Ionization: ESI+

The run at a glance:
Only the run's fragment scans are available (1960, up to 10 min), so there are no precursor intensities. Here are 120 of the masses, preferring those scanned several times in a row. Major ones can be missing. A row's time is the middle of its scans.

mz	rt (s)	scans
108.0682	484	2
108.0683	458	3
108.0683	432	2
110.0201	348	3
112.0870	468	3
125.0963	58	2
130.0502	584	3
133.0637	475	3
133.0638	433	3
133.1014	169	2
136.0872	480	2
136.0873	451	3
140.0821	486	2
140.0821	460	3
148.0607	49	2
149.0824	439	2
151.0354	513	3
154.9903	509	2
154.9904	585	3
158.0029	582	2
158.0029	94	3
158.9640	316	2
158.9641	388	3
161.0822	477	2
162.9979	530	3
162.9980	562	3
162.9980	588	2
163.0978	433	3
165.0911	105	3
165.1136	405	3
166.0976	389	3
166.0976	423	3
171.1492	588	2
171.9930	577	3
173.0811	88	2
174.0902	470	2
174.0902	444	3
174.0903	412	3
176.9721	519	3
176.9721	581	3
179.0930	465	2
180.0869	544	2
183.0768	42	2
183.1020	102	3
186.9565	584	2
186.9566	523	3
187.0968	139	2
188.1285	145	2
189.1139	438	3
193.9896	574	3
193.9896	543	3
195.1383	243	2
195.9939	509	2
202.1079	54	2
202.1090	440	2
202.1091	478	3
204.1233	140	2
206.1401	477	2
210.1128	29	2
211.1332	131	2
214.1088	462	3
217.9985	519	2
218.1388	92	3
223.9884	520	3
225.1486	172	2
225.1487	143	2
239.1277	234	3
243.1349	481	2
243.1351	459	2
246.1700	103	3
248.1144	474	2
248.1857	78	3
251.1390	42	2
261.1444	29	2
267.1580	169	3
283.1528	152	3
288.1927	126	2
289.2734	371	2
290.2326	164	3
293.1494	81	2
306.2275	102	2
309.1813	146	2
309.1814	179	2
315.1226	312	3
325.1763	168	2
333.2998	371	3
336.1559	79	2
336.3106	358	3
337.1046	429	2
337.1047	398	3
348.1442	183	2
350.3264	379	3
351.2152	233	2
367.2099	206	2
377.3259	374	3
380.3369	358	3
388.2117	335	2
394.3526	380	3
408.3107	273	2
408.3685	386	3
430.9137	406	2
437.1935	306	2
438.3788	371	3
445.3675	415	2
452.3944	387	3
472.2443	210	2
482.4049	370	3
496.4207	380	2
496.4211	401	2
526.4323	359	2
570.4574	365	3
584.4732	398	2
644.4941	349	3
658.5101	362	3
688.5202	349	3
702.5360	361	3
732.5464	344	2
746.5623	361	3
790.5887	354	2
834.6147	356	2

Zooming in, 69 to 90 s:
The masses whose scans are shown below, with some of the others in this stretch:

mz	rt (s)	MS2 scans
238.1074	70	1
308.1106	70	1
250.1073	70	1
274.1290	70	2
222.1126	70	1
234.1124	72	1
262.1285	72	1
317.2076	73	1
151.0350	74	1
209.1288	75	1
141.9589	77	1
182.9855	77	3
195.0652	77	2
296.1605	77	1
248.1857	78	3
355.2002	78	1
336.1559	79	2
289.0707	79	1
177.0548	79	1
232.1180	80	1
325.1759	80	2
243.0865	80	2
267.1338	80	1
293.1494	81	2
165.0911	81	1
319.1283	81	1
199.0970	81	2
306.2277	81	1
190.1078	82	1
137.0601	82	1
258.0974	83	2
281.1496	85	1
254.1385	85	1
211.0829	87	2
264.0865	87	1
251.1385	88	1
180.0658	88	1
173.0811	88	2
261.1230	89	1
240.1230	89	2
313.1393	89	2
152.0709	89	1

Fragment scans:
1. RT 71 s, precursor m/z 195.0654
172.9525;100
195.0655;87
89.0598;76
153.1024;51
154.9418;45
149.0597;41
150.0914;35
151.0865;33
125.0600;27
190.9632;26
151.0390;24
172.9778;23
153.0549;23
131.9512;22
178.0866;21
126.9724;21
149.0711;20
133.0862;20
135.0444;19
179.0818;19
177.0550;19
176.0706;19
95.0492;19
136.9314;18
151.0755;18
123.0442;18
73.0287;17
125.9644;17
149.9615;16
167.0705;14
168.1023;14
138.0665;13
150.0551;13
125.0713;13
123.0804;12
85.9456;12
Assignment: C10H11O4+; most likely C10H10O4 as [M+H]+. No structure assigned.

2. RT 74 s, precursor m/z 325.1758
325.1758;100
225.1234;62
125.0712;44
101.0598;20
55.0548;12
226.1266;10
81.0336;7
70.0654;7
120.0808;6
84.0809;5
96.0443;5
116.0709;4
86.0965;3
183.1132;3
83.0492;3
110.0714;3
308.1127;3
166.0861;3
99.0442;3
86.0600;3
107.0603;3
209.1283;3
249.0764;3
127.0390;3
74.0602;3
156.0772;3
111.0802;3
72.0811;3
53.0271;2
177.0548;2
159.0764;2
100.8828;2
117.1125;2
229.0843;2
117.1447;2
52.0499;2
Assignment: Tentative composition C16H25N2O5+. A better scan would help confirm this. Estimated probability 0.69.
Fragment ions: 55.0548 C4H7+; 70.0654 C4H8N+; 72.0811 C4H10N+; 74.0602 C3H8NO+; 81.0336 C5H5O+; 83.0492 C5H7O+; 84.0809 C5H10N+; 86.0600 C4H8NO+; 86.0965 C5H12N+; 96.0443 C5H6NO+; 99.0442 C5H7O2+; 101.0598 C5H9O2+; 107.0603 C6H7N2+; 111.0802 C7H11O+; 116.0709 C5H10NO2+; 120.0808 C8H10N+; 125.0712 C6H9N2O+; 127.0390 C6H7O3+; 166.0861 C9H12NO2+; 183.1132 C9H15N2O2+; 209.1283 C11H17N2O2+; 225.1234 C11H17N2O3+; 325.1758 C16H25N2O5+ precursor

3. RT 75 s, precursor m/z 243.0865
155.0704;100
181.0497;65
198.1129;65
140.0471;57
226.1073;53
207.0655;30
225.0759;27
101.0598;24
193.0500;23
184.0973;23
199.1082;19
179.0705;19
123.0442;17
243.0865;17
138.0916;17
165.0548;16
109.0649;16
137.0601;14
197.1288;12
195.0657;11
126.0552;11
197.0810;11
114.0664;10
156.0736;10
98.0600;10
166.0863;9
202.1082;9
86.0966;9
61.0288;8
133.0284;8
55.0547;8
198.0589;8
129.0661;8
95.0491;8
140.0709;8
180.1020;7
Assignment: Tentatively 2,3-dihydroxy-1-(4-hydroxy-3,5-dimethoxyphenyl)propan-1-one, COc1cc(C(=O)C(O)CO)cc(OC)c1O or a related isomer (C11H14O6, [M+H]+). Estimated probability 0.51.
Fragment ions: 55.0547 C4H7+; 61.0288 C2H5O2+; 95.0491 C6H7O+; 101.0598 C5H9O2+; 109.0649 C7H9O+; 123.0442 C7H7O2+; 133.0284 C8H5O2+; 137.0601 C8H9O2+; 140.0471 C7H8O3+•; 155.0704 C8H11O3+ (loss of C3H4O3); 165.0548 C9H9O3+ (loss of C2H6O3); 179.0705 C10H11O3+ (loss of CH2O2 + H2O); 181.0497 C9H9O4+ (loss of C2H6O2); 193.0500 C10H9O4+; 195.0657 C10H11O4+ (loss of CH4O2); 197.0810 C10H13O4+ (loss of CH2O2); 207.0655 C11H11O4+ (loss of 2 H2O); 225.0759 C11H13O5+ (loss of H2O); 243.0865 C11H15O6+ precursor
Structure candidates for C11H14O6 [M+H]+, most likely first: 42% 2,3-dihydroxy-1-(4-hydroxy-3,5-dimethoxyphenyl)propan-1-one, COc1cc(C(=O)C(O)CO)cc(OC)c1O; 58% other

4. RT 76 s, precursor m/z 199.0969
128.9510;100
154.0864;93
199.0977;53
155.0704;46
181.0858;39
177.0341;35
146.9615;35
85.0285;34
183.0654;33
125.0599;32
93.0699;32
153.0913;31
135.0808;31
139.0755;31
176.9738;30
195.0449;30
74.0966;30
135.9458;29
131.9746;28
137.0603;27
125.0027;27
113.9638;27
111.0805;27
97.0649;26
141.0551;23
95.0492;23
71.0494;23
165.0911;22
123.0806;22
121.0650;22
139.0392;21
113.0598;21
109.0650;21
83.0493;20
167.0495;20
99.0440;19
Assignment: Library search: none. No formula scored well. Precursor loses H2O to 181.0858, CH2O2 to 153.0913, C2H4O2 to 139.0755, CH2O2 + H2O to 135.0808. By mass alone: 155.0704 C8H11O3+, 154.0864 C8H12NO2+, 153.0913 C9H13O2+, 141.0551 C7H9O3+, 139.0392 C7H7O3+, 137.0603 C8H9O2+, 135.0808 C9H11O+, 125.0599 C7H9O2+, 123.0806 C8H11O+, 121.0650 C8H9O+, 113.0598 C6H9O2+, 111.0805 C7H11O+, 109.0650 C7H9O+, 99.0440 C5H7O2+, 97.0649 C6H9O+, 95.0492 C6H7O+, 93.0699 C7H9+, 85.0285 C4H5O2+, 83.0493 C5H7O+, 71.0494 C4H7O+.

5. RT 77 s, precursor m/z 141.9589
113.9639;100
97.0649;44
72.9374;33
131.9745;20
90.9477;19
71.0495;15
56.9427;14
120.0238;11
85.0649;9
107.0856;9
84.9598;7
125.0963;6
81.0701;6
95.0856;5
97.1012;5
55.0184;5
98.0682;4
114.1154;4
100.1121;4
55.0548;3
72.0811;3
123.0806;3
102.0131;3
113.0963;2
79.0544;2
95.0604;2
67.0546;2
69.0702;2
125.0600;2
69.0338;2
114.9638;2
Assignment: Reads as iron adduct ion (FeC3H4NO2+). Estimated probability 0.97.

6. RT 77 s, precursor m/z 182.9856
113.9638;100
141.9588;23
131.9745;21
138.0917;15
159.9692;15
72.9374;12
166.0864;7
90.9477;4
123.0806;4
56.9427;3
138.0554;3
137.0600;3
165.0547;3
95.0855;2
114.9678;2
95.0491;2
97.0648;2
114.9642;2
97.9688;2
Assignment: Likely inorganic or metal-containing ion. Estimated probability 0.80.

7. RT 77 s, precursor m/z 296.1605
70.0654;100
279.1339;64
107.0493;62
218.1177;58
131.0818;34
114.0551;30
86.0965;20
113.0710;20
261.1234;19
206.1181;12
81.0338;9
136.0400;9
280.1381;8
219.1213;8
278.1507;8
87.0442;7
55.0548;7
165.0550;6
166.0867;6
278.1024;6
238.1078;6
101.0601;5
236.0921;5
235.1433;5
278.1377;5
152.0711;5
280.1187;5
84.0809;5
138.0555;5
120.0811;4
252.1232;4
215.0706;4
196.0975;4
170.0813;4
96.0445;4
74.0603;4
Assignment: Ion formula C14H22N3O4+; adduct and structure open. Estimated probability 0.98.
Fragment ions: 55.0548 C4H7+; 70.0654 C4H8N+; 74.0603 C3H8NO+; 81.0338 C5H5O+; 84.0809 C5H10N+; 86.0965 C5H12N+; 87.0442 C4H7O2+; 96.0445 C5H6NO+; 101.0601 C5H9O2+; 107.0493 C7H7O+; 113.0710 C5H9N2O+; 114.0551 C5H8NO2+; 120.0811 C8H10N+; 131.0818 C5H11N2O2+; 136.0400 C7H6NO2+; 138.0555 C7H8NO2+; 152.0711 C8H10NO2+; 165.0550 C9H9O3+; 166.0867 C9H12NO2+; 170.0813 C8H12NO3+; 196.0975 C10H14NO3+; 206.1181 C12H16NO2+ (loss of C2H6N2O2); 218.1177 C13H16NO2+ (loss of CH6N2O2); 236.0921 C12H14NO4+ (loss of C2H8N2); 238.1078 C12H16NO4+ (loss of C2H6N2); 252.1232 C13H18NO4+ (loss of CH4N2); 261.1234 C14H17N2O3+ (loss of H2O + NH3); 278.1507 C14H20N3O3+ (loss of H2O); 279.1339 C14H19N2O4+ (loss of NH3)

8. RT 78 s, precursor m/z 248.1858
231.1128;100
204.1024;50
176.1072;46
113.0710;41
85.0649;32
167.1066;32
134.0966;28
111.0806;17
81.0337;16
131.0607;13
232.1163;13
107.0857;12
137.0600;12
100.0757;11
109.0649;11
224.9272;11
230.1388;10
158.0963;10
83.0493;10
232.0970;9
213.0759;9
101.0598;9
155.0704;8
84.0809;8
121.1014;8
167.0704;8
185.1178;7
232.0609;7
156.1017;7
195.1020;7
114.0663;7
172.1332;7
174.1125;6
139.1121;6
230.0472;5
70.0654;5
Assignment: Ion formula C12H26NO4+; adduct and structure open. A better scan would help confirm this. Much of the strong signal is not assigned to this ion.

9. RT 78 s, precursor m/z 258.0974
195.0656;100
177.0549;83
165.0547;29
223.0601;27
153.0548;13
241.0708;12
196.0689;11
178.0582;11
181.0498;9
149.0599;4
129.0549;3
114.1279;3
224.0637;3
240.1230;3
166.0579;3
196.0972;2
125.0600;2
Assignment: C11H16NO6+; most likely C11H12O6 as [M+NH4]+. No structure assigned. Estimated probability 0.96.
Fragment ions: 153.0548 C8H9O3+; 165.0547 C9H9O3+ (loss of C2H7NO3); 177.0549 C10H9O3+; 181.0498 C9H9O4+ (loss of C2H7NO2); 195.0656 C10H11O4+ (loss of CH5NO2); 223.0601 C11H11O5+ (loss of H2O + NH3); 241.0708 C11H13O6+ (loss of NH3)

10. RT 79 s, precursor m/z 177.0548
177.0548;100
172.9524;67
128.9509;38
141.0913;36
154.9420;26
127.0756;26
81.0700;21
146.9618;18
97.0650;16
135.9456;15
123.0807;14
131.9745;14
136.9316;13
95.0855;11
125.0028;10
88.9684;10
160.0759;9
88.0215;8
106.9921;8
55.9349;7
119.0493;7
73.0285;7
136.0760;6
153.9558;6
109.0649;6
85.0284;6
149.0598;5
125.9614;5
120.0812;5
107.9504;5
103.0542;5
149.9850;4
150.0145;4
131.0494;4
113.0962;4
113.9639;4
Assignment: Tentative composition C10H9O3+. Much of the strong signal is not assigned to this ion.

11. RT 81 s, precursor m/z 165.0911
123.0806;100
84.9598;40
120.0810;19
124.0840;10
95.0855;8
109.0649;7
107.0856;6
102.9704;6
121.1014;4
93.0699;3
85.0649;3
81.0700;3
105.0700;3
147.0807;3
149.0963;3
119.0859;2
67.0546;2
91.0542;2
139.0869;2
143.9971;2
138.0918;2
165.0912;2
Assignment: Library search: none. No formula scored well. Precursor loses C2H2O to 123.0806. By mass alone: 123.0806 C8H11O+, 120.0810 C8H10N+, 109.0649 C7H9O+, 107.0856 C8H11+, 95.0855 C7H11+. Often a marker: 120.0810 (phenylalanine immonium); isomers are possible.

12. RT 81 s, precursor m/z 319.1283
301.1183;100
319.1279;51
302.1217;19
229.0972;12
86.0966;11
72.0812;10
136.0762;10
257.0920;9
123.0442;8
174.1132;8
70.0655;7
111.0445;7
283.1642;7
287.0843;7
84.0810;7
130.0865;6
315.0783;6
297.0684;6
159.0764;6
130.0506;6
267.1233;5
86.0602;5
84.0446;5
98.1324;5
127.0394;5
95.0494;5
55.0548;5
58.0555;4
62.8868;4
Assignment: Tentative composition C16H19N2O5+. Estimated probability 0.81.
Fragment ions: 55.0548 C4H7+; 70.0655 C4H8N+; 72.0812 C4H10N+; 84.0446 C4H6NO+; 84.0810 C5H10N+; 86.0602 C4H8NO+; 86.0966 C5H12N+; 95.0494 C6H7O+; 111.0445 C6H7O2+; 123.0442 C7H7O2+; 127.0394 C6H7O3+; 130.0506 C5H8NO3+; 130.0865 C6H12NO2+; 136.0762 C8H10NO+; 159.0764 C6H11N2O3+; 229.0972 C13H13N2O2+ (loss of C3H6O3); 257.0920 C14H13N2O3+ (loss of C2H6O2); 301.1183 C16H17N2O4+ (loss of H2O); 319.1279 C16H19N2O5+ precursor
Structure candidates for C16H18N2O5 [M+H]+, most likely first: 8% OCc1cc2c([nH]c3ccccc32)c(C(O)C(O)C(O)CO)n1; 5% 1-(1H-perimidin-2-yl)pentane-1,2,3,4,5-pentol, OCC(O)C(O)C(O)C(O)C1=Nc2cccc3cccc(c23)N1; 87% other

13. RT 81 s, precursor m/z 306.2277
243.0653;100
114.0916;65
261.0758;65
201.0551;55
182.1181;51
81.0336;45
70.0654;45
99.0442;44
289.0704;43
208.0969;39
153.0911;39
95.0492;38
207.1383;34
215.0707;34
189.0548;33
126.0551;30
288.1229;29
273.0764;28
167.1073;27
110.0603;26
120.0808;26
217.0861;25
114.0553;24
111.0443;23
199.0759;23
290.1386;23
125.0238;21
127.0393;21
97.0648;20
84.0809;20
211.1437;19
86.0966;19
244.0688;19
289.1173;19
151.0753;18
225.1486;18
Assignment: Tentative composition C15H32NO5+. This ion alone may not settle the call.

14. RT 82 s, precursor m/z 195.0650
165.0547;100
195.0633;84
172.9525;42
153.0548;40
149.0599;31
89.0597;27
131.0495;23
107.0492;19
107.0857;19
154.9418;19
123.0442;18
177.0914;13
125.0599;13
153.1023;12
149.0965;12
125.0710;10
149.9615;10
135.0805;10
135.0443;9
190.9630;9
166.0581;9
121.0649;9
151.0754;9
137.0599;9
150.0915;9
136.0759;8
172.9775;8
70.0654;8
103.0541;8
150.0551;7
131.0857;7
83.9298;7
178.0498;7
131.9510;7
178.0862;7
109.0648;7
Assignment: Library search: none. No formula scored well. Precursor loses CH2O to 165.0547, C2H2O to 153.0548, CH2O2 to 149.0599, CH2O2 + H2O to 131.0495. By mass alone: 153.0548 C8H9O3+, 137.0599 C8H9O2+, 135.0805 C9H11O+, 125.0710 C6H9N2O+, 125.0599 C7H9O2+, 123.0442 C7H7O2+, 121.0649 C8H9O+, 109.0648 C7H9O+, 107.0857 C8H11+, 107.0492 C7H7O+, 103.0541 C8H7+, 89.0597 C4H9O2+. Often a marker: 89.0597 (polyethylene glycol unit); isomers are possible.

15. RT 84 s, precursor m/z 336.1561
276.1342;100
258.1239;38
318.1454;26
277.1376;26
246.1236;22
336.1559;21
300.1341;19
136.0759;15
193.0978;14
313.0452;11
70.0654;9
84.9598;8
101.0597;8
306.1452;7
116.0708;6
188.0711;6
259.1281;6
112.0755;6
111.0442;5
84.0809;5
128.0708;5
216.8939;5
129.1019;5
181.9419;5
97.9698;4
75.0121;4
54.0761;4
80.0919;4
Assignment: C16H22N3O5+; most likely C16H21N3O5 as [M+H]+. No structure assigned. A better scan would help confirm this. Estimated probability 0.73.
Fragment ions: 70.0654 C4H8N+; 84.0809 C5H10N+; 101.0597 C5H9O2+; 111.0442 C6H7O2+; 112.0755 C6H10NO+; 116.0708 C5H10NO2+; 128.0708 C6H10NO2+; 129.1019 C6H13N2O+; 136.0759 C8H10NO+; 188.0711 C11H10NO2+; 193.0978 C10H13N2O2+; 246.1236 C13H16N3O2+ (loss of C3H6O3); 258.1239 C14H16N3O2+ (loss of C2H6O3); 276.1342 C14H18N3O3+ (loss of C2H4O2); 300.1341 C16H18N3O3+ (loss of 2 H2O); 306.1452 C15H20N3O4+ (loss of CH2O); 318.1454 C16H20N3O4+ (loss of H2O); 336.1559 C16H22N3O5+ precursor

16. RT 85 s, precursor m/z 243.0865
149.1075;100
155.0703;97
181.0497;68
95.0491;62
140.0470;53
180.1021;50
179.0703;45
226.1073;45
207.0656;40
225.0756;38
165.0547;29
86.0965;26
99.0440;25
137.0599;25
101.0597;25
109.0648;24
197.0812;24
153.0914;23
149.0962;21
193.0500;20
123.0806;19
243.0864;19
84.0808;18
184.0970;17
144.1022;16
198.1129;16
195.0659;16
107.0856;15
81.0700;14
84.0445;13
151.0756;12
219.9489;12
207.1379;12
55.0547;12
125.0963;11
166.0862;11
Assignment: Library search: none. No formula scored well. Precursor loses H2O to 225.0756, 2 H2O to 207.0656, CH2O2 to 197.0812, CH2O2 + H2O to 179.0703. By mass alone: 155.0703 C8H11O3+, 153.0914 C9H13O2+, 151.0756 C9H11O2+, 137.0599 C8H9O2+, 125.0963 C8H13O+, 123.0806 C8H11O+, 109.0648 C7H9O+, 107.0856 C8H11+, 101.0597 C5H9O2+, 99.0440 C5H7O2+, 95.0491 C6H7O+, 84.0808 C5H10N+, 84.0445 C4H6NO+, 81.0700 C6H9+, 55.0547 C4H7+. Often a marker: 84.0808 (lysine or pipecolate immonium); isomers are possible.

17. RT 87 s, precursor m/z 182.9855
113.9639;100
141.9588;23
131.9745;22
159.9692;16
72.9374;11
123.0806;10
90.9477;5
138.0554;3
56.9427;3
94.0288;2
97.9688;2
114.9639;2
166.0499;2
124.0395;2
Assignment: Likely inorganic or metal-containing ion. Estimated probability 0.80.

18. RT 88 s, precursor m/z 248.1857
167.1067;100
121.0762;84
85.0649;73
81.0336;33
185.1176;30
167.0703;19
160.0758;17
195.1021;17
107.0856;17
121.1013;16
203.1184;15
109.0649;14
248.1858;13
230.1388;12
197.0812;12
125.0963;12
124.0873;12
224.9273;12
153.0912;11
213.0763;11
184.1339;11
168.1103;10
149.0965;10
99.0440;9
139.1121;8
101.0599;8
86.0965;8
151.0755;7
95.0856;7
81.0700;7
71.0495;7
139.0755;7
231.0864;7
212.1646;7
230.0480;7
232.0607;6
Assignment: C12H26NO4+; most likely C12H22O4 as [M+NH4]+. No structure assigned. Estimated probability 0.87.
Fragment ions: 71.0495 C4H7O+; 81.0336 C5H5O+; 81.0700 C6H9+; 85.0649 C5H9O+; 95.0856 C7H11+; 99.0440 C5H7O2+; 101.0599 C5H9O2+; 107.0856 C8H11+; 109.0649 C7H9O+; 121.1013 C9H13+; 125.0963 C8H13O+; 139.1121 C9H15O+; 149.0965 C10H13O+; 153.0912 C9H13O2+; 167.1067 C10H15O2+; 184.1339 C10H18NO2+; 185.1176 C10H17O3+; 212.1646 C12H22NO2+ (loss of 2 H2O); 248.1858 C12H26NO4+ precursor

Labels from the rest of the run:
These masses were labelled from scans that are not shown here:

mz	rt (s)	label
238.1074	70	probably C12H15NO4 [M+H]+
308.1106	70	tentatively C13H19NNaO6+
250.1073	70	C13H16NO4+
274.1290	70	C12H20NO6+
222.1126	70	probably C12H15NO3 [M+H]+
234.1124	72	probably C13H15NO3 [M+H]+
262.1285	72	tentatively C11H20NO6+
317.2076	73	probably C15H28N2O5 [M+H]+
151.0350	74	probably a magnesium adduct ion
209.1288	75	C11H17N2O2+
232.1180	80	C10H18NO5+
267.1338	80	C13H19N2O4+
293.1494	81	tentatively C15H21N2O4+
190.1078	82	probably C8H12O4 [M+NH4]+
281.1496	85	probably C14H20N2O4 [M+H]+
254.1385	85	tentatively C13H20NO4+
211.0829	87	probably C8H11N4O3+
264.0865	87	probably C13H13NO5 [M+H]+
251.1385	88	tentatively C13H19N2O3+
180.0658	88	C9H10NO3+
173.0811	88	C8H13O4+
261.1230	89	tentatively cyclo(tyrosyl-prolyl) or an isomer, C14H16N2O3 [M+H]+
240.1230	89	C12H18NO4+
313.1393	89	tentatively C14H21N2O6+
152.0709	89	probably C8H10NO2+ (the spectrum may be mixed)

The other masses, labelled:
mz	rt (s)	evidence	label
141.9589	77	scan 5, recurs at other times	probably an iron adduct ion (perhaps background, or a peak's tail)
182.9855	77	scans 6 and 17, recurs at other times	probably an inorganic or metal-containing ion (perhaps background, or a peak's tail)
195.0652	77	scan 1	probably C10H10O4 [M+H]+
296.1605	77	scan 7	C14H22N3O4+
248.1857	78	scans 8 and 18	probably C12H22O4 [M+NH4]+
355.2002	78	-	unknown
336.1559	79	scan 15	probably C16H21N3O5 [M+H]+
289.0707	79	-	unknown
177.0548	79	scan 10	tentatively C10H9O3+ (the spectrum may be mixed)
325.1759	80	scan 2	tentatively C16H25N2O5+
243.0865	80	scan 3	tentatively 2,3-dihydroxy-1-(4-hydroxy-3,5-dimethoxyphenyl)propan-1-one or an isomer, C11H14O6 [M+H]+
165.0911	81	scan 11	unknown
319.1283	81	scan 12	tentatively C16H19N2O5+
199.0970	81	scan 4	unknown
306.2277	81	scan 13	tentatively C15H32NO5+
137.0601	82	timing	probably [M+H-2H2O]+ of the molecule that gives 190.1078 (C8H12O4)
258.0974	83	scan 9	probably C11H12O6 [M+NH4]+

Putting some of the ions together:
- At 82 s, 2 masses probably come from one molecule, C8H12O4: 190.1078 [M+NH4]+ and 137.0601 [M+H-2H2O]+.